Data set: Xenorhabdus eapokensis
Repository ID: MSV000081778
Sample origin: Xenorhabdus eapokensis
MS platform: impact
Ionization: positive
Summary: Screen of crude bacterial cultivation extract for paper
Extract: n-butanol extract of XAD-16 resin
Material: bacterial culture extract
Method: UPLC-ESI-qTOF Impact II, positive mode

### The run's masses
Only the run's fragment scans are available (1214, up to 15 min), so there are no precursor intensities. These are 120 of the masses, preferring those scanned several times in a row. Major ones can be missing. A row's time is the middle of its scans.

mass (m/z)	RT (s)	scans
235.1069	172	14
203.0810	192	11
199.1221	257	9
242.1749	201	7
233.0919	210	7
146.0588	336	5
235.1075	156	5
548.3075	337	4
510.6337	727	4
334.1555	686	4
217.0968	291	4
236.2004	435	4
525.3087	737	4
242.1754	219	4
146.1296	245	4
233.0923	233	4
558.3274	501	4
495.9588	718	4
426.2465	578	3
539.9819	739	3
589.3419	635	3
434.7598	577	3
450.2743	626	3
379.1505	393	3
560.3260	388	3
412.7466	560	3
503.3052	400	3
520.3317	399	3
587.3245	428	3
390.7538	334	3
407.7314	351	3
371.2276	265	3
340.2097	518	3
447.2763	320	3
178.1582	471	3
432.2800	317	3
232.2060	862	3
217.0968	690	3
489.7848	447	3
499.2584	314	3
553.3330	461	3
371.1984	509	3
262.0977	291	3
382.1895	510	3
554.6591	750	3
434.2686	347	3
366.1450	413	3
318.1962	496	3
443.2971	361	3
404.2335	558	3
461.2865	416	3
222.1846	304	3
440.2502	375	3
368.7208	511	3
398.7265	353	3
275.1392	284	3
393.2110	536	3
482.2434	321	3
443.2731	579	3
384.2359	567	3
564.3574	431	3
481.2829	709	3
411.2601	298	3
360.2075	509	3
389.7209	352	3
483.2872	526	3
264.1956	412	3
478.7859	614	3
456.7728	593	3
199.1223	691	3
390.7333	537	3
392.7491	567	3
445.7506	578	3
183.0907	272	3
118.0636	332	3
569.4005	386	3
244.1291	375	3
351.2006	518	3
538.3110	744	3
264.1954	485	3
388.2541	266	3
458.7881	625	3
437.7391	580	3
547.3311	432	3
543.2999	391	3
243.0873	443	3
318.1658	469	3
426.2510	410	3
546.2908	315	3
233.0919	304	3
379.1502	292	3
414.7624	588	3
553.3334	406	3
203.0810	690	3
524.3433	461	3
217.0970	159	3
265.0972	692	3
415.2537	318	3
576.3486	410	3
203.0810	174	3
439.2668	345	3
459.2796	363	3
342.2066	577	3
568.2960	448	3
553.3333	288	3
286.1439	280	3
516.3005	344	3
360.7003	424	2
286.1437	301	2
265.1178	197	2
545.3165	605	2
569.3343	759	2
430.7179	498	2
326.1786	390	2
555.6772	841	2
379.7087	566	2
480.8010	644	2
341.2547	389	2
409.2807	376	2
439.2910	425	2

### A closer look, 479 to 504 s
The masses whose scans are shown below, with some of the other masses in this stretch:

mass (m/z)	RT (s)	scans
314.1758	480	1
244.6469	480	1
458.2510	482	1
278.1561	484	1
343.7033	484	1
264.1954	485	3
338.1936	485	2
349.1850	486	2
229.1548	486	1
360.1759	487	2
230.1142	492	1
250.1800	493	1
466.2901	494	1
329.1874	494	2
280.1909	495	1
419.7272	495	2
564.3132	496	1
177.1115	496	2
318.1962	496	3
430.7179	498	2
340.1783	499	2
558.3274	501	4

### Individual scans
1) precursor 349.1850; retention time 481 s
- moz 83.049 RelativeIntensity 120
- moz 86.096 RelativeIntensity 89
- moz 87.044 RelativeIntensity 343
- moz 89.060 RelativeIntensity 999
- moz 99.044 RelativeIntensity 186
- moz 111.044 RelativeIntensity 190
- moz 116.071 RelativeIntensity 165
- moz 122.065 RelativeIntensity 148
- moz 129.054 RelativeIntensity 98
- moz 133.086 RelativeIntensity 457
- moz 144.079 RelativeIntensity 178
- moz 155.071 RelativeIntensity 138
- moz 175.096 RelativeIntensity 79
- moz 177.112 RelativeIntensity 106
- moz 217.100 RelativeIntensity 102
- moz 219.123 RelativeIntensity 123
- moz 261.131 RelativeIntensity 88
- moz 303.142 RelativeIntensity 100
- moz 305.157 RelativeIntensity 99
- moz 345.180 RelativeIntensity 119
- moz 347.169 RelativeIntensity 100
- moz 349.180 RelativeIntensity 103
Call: By mass alone: 116.071 C5H10NO2+, 89.060 C4H9O2+, 87.044 C4H7O2+, 86.096 C5H12N+. Commonly read as 89.060 (polyethylene glycol unit), though other structures fit.

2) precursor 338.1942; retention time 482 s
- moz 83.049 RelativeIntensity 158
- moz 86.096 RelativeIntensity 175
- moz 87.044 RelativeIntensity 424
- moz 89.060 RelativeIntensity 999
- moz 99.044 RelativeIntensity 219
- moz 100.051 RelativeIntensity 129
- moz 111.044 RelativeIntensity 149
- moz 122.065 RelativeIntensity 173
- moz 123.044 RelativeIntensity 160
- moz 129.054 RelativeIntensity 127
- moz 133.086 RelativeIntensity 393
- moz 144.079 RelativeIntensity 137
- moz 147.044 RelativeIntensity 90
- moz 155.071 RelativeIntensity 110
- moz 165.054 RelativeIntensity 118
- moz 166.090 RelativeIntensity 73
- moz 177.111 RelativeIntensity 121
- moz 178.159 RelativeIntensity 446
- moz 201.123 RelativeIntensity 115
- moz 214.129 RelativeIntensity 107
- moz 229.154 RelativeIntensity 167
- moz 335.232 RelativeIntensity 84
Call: By mass alone: 89.060 C4H9O2+, 87.044 C4H7O2+, 86.096 C5H12N+. Commonly read as 89.060 (polyethylene glycol unit), 86.096 (leucine or isoleucine immonium), though other structures fit.

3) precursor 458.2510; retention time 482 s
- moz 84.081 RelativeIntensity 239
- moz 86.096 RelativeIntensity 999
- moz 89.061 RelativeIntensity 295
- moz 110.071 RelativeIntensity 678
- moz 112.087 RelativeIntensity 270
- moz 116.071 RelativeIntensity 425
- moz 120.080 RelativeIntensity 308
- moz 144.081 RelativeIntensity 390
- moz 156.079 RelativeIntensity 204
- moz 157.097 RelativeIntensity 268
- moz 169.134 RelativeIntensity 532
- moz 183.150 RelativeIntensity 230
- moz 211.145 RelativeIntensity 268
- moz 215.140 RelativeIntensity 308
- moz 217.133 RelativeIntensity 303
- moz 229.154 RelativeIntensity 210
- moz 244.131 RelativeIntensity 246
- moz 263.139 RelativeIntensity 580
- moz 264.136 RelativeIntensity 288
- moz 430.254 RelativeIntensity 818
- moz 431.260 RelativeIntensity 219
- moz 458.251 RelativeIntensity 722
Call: Mass differences fit CO to 430.254. By mass alone: 116.071 C5H10NO2+, 89.061 C4H9O2+, 86.096 C5H12N+, 84.081 C5H10N+. Commonly read as 89.061 (polyethylene glycol unit), 86.096 (leucine or isoleucine immonium), 84.081 (lysine or pipecolate immonium), though other structures fit.

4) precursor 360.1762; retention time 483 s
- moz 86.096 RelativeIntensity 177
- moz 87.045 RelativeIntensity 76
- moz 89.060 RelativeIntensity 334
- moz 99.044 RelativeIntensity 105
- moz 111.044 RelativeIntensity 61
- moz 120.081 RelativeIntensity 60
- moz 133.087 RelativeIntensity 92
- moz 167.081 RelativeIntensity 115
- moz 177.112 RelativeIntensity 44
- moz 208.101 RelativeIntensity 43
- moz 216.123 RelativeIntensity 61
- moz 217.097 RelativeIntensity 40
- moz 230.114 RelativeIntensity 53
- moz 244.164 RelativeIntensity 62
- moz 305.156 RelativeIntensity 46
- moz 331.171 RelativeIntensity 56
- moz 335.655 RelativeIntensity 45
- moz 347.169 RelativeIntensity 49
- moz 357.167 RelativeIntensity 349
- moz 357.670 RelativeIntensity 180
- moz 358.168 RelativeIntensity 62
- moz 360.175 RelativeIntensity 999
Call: By mass alone: 89.060 C4H9O2+, 87.045 C4H7O2+, 86.096 C5H12N+. Commonly read as 89.060 (polyethylene glycol unit), 86.096 (leucine or isoleucine immonium), though other structures fit.

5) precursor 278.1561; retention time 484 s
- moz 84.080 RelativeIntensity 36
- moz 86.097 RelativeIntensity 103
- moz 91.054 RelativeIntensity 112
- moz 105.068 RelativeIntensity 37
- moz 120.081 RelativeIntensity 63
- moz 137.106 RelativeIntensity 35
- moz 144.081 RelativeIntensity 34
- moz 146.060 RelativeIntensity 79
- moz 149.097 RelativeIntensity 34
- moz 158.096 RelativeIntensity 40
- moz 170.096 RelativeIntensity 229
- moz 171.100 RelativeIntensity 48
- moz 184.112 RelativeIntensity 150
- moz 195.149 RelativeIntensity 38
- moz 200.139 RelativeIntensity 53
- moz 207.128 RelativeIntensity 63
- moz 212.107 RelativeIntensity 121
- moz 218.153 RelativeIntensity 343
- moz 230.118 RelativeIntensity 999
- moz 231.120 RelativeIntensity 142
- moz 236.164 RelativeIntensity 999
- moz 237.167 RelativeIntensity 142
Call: By mass alone: 120.081 C8H10N+, 91.054 C7H7+, 86.097 C5H12N+.

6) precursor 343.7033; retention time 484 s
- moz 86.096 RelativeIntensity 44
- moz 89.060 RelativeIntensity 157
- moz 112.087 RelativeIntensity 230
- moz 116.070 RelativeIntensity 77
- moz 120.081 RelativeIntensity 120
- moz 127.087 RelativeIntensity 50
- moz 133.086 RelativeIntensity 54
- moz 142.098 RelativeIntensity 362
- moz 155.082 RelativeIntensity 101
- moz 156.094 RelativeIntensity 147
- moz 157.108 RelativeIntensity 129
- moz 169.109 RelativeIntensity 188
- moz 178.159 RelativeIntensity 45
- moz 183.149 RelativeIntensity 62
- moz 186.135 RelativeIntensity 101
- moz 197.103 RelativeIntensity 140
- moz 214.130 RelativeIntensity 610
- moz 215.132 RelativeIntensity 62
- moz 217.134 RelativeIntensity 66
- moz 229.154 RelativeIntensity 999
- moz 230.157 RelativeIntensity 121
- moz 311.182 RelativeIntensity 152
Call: By mass alone: 120.081 C8H10N+, 116.070 C5H10NO2+, 89.060 C4H9O2+. Commonly read as 89.060 (polyethylene glycol unit), though other structures fit.

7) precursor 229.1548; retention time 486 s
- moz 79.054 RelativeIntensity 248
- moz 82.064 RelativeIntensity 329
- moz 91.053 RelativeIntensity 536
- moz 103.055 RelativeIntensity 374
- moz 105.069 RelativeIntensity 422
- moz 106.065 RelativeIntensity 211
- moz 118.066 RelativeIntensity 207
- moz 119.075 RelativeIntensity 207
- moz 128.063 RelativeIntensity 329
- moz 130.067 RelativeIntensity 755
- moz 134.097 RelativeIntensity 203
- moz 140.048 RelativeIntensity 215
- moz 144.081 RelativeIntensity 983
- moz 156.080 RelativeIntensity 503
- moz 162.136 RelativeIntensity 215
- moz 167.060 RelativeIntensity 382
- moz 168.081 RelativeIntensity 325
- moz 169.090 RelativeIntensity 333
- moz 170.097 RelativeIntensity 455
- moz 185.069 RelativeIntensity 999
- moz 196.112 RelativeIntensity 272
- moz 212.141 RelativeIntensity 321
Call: By mass alone: 79.054 C6H7+.

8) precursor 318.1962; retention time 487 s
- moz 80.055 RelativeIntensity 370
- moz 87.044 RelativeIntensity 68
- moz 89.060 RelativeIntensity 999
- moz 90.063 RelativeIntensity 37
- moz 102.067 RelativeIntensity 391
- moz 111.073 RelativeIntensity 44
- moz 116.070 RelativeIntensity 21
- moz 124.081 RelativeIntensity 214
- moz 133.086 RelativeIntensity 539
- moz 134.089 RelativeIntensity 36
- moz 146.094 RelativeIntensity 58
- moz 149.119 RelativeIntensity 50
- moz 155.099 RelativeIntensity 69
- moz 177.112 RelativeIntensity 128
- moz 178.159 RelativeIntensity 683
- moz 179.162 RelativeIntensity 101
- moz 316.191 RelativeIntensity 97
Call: By mass alone: 89.060 C4H9O2+, 87.044 C4H7O2+. Commonly read as 89.060 (polyethylene glycol unit), though other structures fit.

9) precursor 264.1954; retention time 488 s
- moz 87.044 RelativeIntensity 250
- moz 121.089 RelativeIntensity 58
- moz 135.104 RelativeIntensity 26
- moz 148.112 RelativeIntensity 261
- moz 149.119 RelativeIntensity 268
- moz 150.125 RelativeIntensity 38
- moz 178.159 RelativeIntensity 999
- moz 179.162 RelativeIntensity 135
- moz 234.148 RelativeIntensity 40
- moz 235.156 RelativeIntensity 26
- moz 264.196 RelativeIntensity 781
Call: Ion formula C16H26NO2+; adduct and structure open.
Fragment ions:
264.196 C16H26NO2+ (precursor)
234.148 C14H20NO2+ loss of C2H6
178.159 C12H20N+ loss of C4H6O2
148.112 C10H14N+ loss of C6H12O2
87.044 C4H7O2+ loss of C12H19N

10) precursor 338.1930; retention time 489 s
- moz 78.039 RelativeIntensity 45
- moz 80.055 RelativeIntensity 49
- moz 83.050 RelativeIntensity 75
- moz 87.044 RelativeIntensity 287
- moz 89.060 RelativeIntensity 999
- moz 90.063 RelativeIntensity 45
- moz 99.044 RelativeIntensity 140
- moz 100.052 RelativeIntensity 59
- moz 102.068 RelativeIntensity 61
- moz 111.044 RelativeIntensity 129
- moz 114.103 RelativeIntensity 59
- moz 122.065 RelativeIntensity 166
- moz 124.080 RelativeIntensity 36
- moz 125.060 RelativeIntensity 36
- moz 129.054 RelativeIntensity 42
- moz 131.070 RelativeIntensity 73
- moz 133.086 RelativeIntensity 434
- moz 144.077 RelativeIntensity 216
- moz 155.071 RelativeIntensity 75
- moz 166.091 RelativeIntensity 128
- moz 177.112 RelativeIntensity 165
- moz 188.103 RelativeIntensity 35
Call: By mass alone: 89.060 C4H9O2+, 87.044 C4H7O2+. Commonly read as 89.060 (polyethylene glycol unit), though other structures fit. Ranked ion formulas (unconfirmed): C18H28NO5+, score 0.10.

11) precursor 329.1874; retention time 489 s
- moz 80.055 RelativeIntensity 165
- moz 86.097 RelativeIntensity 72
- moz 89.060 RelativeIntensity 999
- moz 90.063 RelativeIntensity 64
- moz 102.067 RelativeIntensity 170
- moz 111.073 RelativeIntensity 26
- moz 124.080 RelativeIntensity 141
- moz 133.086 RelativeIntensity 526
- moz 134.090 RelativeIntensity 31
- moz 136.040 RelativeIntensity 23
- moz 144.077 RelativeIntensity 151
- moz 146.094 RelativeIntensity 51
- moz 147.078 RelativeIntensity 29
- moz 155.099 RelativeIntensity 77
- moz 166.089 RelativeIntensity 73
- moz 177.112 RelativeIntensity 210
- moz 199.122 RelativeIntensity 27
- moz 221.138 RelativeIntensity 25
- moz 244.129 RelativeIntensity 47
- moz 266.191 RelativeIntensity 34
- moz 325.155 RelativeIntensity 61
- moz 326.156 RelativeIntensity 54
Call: By mass alone: 89.060 C4H9O2+, 86.097 C5H12N+. Commonly read as 89.060 (polyethylene glycol unit), though other structures fit.

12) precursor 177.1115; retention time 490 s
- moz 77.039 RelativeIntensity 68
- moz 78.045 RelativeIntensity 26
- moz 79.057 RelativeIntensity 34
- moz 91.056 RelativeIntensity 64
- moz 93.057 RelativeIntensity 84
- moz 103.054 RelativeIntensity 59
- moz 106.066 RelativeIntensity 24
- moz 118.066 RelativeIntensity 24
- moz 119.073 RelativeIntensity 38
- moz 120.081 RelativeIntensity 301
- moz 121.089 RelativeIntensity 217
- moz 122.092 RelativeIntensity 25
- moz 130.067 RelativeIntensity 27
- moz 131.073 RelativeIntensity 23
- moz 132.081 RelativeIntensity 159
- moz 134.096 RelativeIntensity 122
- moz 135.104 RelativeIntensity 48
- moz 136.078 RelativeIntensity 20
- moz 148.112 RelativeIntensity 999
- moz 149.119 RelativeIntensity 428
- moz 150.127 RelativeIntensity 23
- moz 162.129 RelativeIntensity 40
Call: By mass alone: 132.081 C9H10N+.

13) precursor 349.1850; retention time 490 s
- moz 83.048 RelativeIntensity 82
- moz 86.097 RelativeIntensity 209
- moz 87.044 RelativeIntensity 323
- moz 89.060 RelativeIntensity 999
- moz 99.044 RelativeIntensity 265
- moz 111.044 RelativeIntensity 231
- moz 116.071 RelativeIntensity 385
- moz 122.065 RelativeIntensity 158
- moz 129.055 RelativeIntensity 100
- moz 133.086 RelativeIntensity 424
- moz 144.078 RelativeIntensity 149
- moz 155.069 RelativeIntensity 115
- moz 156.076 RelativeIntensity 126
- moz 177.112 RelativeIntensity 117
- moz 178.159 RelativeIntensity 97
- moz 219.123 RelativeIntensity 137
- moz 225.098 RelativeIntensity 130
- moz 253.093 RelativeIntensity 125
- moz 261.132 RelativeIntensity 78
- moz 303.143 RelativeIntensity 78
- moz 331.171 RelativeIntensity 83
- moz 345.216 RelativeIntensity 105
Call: By mass alone: 116.071 C5H10NO2+, 89.060 C4H9O2+, 87.044 C4H7O2+, 86.097 C5H12N+. Commonly read as 89.060 (polyethylene glycol unit), 86.097 (leucine or isoleucine immonium), though other structures fit. Ranked ion formulas (unconfirmed): C17H25N4O4+, score 0.21.

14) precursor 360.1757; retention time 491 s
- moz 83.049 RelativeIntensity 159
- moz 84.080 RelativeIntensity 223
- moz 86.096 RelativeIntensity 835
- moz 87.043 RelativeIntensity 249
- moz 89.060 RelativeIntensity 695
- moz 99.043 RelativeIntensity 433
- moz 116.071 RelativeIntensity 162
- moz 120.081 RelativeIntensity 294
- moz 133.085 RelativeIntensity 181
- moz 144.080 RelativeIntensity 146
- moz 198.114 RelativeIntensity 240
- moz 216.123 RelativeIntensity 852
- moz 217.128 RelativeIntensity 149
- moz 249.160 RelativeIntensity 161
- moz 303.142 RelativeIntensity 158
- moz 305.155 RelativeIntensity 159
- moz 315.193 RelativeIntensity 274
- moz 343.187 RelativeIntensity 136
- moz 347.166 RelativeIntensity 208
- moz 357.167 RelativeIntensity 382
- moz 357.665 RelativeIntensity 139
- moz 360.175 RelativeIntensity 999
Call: By mass alone: 120.081 C8H10N+, 116.071 C5H10NO2+, 89.060 C4H9O2+, 87.043 C4H7O2+, 86.096 C5H12N+, 84.080 C5H10N+. Commonly read as 120.081 (phenylalanine immonium), 89.060 (polyethylene glycol unit), 86.096 (leucine or isoleucine immonium), though other structures fit. Ranked ion formulas (unconfirmed): C15H26N3O7+, score 0.10.

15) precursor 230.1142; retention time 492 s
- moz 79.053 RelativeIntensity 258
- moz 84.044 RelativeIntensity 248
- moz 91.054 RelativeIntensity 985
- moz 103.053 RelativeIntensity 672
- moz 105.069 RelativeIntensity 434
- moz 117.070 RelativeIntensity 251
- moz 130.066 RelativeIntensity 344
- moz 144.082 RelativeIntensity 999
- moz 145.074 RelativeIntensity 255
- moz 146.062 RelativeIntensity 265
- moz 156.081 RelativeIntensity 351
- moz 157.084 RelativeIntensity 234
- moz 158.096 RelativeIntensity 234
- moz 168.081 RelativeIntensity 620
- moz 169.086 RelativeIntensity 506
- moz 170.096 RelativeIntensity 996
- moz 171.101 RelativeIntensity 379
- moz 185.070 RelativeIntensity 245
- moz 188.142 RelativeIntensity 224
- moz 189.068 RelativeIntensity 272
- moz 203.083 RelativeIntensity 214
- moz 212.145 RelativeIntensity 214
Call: Tentative composition C12H17NNaO2+.
Fragment ions:
170.096 C12H12N+
158.096 C11H12N+
156.081 C11H10N+
130.066 C9H8N+
117.070 C9H9+ loss of C3H8NNaO2
105.069 C8H9+ loss of C4H8NNaO2
91.054 C7H7+ loss of C5H10NNaO2
84.044 C4H6NO+ loss of C8H11NaO

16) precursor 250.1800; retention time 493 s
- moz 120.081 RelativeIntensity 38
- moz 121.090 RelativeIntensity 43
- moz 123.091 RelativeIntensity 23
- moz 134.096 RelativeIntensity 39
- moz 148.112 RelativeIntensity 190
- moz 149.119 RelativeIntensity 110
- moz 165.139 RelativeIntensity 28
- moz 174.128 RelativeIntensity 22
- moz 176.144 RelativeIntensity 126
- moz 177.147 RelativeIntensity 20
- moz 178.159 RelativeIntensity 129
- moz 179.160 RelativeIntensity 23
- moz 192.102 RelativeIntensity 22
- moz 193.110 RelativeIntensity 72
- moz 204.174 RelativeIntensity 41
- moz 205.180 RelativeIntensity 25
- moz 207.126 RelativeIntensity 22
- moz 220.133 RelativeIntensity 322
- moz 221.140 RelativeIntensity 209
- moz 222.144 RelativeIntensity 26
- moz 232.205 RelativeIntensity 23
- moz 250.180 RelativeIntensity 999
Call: C15H24NO2+; most likely C15H23NO2 as [M+H]+. No structure assigned.
Fragment ions:
250.180 C15H24NO2+ (precursor)
220.133 C13H18NO2+ loss of C2H6
204.174 C14H22N+ loss of CH2O2
192.102 C11H14NO2+ loss of C4H10
178.159 C12H20N+ loss of C3H4O2
176.144 C12H18N+ loss of C3H6O2
174.128 C12H16N+ loss of C3H8O2
148.112 C10H14N+ loss of C5H10O2
120.081 C8H10N+ loss of C7H14O2

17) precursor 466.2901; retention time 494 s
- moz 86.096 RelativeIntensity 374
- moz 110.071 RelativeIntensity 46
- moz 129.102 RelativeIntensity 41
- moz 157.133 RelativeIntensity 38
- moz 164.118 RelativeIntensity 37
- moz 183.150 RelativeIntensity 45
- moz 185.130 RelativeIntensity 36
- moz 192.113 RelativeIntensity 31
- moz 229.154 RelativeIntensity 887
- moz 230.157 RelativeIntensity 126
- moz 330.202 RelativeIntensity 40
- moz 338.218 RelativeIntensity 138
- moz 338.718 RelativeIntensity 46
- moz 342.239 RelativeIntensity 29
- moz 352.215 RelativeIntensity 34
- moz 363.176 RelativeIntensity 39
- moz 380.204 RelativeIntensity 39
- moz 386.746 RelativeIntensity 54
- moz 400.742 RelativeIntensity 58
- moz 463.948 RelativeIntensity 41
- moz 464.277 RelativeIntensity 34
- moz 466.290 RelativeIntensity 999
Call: Tentative composition C24H40N3O6+.
Fragment ions:
466.290 C24H40N3O6+ (precursor)
380.204 C20H30NO6+ loss of C4H10N2
363.176 C20H27O6+ loss of C4H13N3
330.202 C15H28N3O5+ loss of C9H12O
229.154 C11H21N2O3+
185.130 C9H17N2O2+
183.150 C10H19N2O+
164.118 C9H14N3+
157.133 C8H17N2O+
129.102 C6H13N2O+
110.071 C5H8N3+
86.096 C5H12N+

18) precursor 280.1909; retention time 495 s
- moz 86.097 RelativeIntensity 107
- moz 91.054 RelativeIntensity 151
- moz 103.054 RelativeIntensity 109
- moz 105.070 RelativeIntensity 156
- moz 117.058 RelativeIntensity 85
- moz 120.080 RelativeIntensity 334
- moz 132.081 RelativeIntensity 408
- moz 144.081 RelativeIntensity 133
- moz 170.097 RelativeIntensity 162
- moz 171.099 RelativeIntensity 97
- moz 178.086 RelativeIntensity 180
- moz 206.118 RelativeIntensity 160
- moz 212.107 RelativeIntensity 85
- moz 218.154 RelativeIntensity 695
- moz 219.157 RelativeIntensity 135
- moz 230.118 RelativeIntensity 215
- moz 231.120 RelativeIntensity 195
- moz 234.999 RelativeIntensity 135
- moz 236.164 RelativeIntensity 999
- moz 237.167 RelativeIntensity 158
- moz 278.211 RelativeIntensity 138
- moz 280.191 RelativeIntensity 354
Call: Tentative composition C16H26NO3+.
Fragment ions:
280.191 C16H26NO3+ (precursor)
236.164 C14H22NO2+ loss of C2H4O
218.154 C14H20NO+ loss of C2H6O2
206.118 C12H16NO2+ loss of C4H10O
178.086 C10H12NO2+ loss of C6H14O
132.081 C9H10N+ loss of C7H16O3
120.080 C8H10N+ loss of C8H16O3
105.070 C8H9+ loss of C8H17NO3
103.054 C8H7+ loss of C8H19NO3
91.054 C7H7+ loss of C9H19NO3
86.097 C5H12N+ loss of C11H14O3

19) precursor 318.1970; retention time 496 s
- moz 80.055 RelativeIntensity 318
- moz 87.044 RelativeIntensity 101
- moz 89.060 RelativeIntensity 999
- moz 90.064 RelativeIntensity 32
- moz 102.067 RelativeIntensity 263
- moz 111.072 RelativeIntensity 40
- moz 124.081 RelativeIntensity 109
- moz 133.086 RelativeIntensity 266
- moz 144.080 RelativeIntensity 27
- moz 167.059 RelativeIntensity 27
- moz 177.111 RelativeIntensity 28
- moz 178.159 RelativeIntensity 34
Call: By mass alone: 89.060 C4H9O2+, 87.044 C4H7O2+. Commonly read as 89.060 (polyethylene glycol unit), though other structures fit.

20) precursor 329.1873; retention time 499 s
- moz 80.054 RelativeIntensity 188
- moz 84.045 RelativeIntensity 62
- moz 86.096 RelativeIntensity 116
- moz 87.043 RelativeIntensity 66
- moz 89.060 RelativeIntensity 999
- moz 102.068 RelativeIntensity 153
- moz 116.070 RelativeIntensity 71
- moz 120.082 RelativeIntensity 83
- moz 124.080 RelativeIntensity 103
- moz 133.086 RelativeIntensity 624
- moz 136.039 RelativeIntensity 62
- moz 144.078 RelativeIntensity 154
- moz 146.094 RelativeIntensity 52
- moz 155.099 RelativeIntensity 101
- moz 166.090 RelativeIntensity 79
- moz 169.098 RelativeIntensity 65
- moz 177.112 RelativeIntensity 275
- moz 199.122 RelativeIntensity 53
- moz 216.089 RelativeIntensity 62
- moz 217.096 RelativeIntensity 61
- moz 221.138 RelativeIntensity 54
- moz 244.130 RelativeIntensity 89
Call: By mass alone: 116.070 C5H10NO2+, 89.060 C4H9O2+, 87.043 C4H7O2+, 86.096 C5H12N+, 84.045 C4H6NO+. Commonly read as 89.060 (polyethylene glycol unit), though other structures fit.

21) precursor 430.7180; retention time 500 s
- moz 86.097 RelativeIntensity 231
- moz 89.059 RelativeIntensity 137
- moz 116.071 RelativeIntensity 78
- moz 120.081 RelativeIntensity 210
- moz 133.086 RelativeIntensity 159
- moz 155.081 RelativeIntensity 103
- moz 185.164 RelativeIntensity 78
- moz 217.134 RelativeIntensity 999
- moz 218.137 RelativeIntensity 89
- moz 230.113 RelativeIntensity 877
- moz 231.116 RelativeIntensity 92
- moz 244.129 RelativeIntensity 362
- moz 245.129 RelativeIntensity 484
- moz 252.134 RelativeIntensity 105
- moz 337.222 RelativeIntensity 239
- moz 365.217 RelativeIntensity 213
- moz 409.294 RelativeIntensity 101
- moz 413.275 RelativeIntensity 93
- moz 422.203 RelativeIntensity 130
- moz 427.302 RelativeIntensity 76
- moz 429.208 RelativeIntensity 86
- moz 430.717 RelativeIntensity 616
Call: By mass alone: 116.071 C5H10NO2+, 89.059 C4H9O2+, 86.097 C5H12N+. Commonly read as 86.097 (leucine or isoleucine immonium), though other structures fit.

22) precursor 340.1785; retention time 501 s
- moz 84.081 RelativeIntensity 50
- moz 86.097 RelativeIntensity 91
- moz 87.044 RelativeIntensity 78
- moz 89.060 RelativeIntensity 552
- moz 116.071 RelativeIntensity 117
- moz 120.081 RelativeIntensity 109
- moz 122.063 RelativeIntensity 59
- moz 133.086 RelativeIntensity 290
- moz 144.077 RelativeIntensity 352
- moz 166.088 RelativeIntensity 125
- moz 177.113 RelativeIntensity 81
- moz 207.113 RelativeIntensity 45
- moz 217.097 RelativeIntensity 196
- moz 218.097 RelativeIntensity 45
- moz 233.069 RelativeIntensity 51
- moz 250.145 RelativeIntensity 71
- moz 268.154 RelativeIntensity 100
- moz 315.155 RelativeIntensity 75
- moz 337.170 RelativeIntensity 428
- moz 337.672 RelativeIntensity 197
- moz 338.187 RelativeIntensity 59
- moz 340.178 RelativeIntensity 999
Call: By mass alone: 120.081 C8H10N+, 116.071 C5H10NO2+, 89.060 C4H9O2+, 87.044 C4H7O2+, 86.097 C5H12N+, 84.081 C5H10N+. Commonly read as 120.081 (phenylalanine immonium), 89.060 (polyethylene glycol unit), 86.097 (leucine or isoleucine immonium), though other structures fit.

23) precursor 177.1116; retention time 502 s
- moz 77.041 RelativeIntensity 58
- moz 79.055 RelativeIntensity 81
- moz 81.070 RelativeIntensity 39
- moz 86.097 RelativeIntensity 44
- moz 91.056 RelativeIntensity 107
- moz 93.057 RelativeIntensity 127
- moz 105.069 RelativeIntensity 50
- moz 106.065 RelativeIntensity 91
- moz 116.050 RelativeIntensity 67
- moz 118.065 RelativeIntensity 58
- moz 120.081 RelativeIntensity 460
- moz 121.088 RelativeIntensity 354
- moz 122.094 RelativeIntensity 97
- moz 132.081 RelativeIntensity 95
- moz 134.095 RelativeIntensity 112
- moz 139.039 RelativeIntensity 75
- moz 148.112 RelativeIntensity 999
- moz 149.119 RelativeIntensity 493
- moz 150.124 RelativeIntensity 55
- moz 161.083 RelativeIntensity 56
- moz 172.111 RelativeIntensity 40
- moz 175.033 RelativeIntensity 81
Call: By mass alone: 120.081 C8H10N+. Commonly read as 120.081 (phenylalanine immonium), though other structures fit.

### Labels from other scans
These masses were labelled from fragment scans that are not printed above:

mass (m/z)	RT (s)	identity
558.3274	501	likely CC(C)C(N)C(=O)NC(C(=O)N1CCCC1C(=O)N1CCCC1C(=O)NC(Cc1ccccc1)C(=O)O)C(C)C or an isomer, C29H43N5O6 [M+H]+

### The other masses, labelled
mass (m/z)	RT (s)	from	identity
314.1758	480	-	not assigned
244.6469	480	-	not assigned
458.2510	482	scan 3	not assigned
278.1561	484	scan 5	not assigned
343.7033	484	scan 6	not assigned
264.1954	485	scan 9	C16H26NO2+
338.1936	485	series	likely a PEG-type polymer or detergent, one of a series 44.026 Da apart in neutral mass
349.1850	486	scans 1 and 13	not assigned
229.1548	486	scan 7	not assigned
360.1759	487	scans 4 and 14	not assigned
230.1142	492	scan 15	tentatively C12H17NNaO2+
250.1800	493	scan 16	probably C15H23NO2 [M+H]+
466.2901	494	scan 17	tentatively C24H40N3O6+
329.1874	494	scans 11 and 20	not assigned
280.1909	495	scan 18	tentatively C16H26NO3+
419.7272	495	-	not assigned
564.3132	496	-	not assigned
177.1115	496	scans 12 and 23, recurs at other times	not assigned (perhaps background, or a peak's tail)
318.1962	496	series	likely a PEG-type polymer or detergent, one of a series 44.026 Da apart in neutral mass
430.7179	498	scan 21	not assigned
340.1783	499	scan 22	not assigned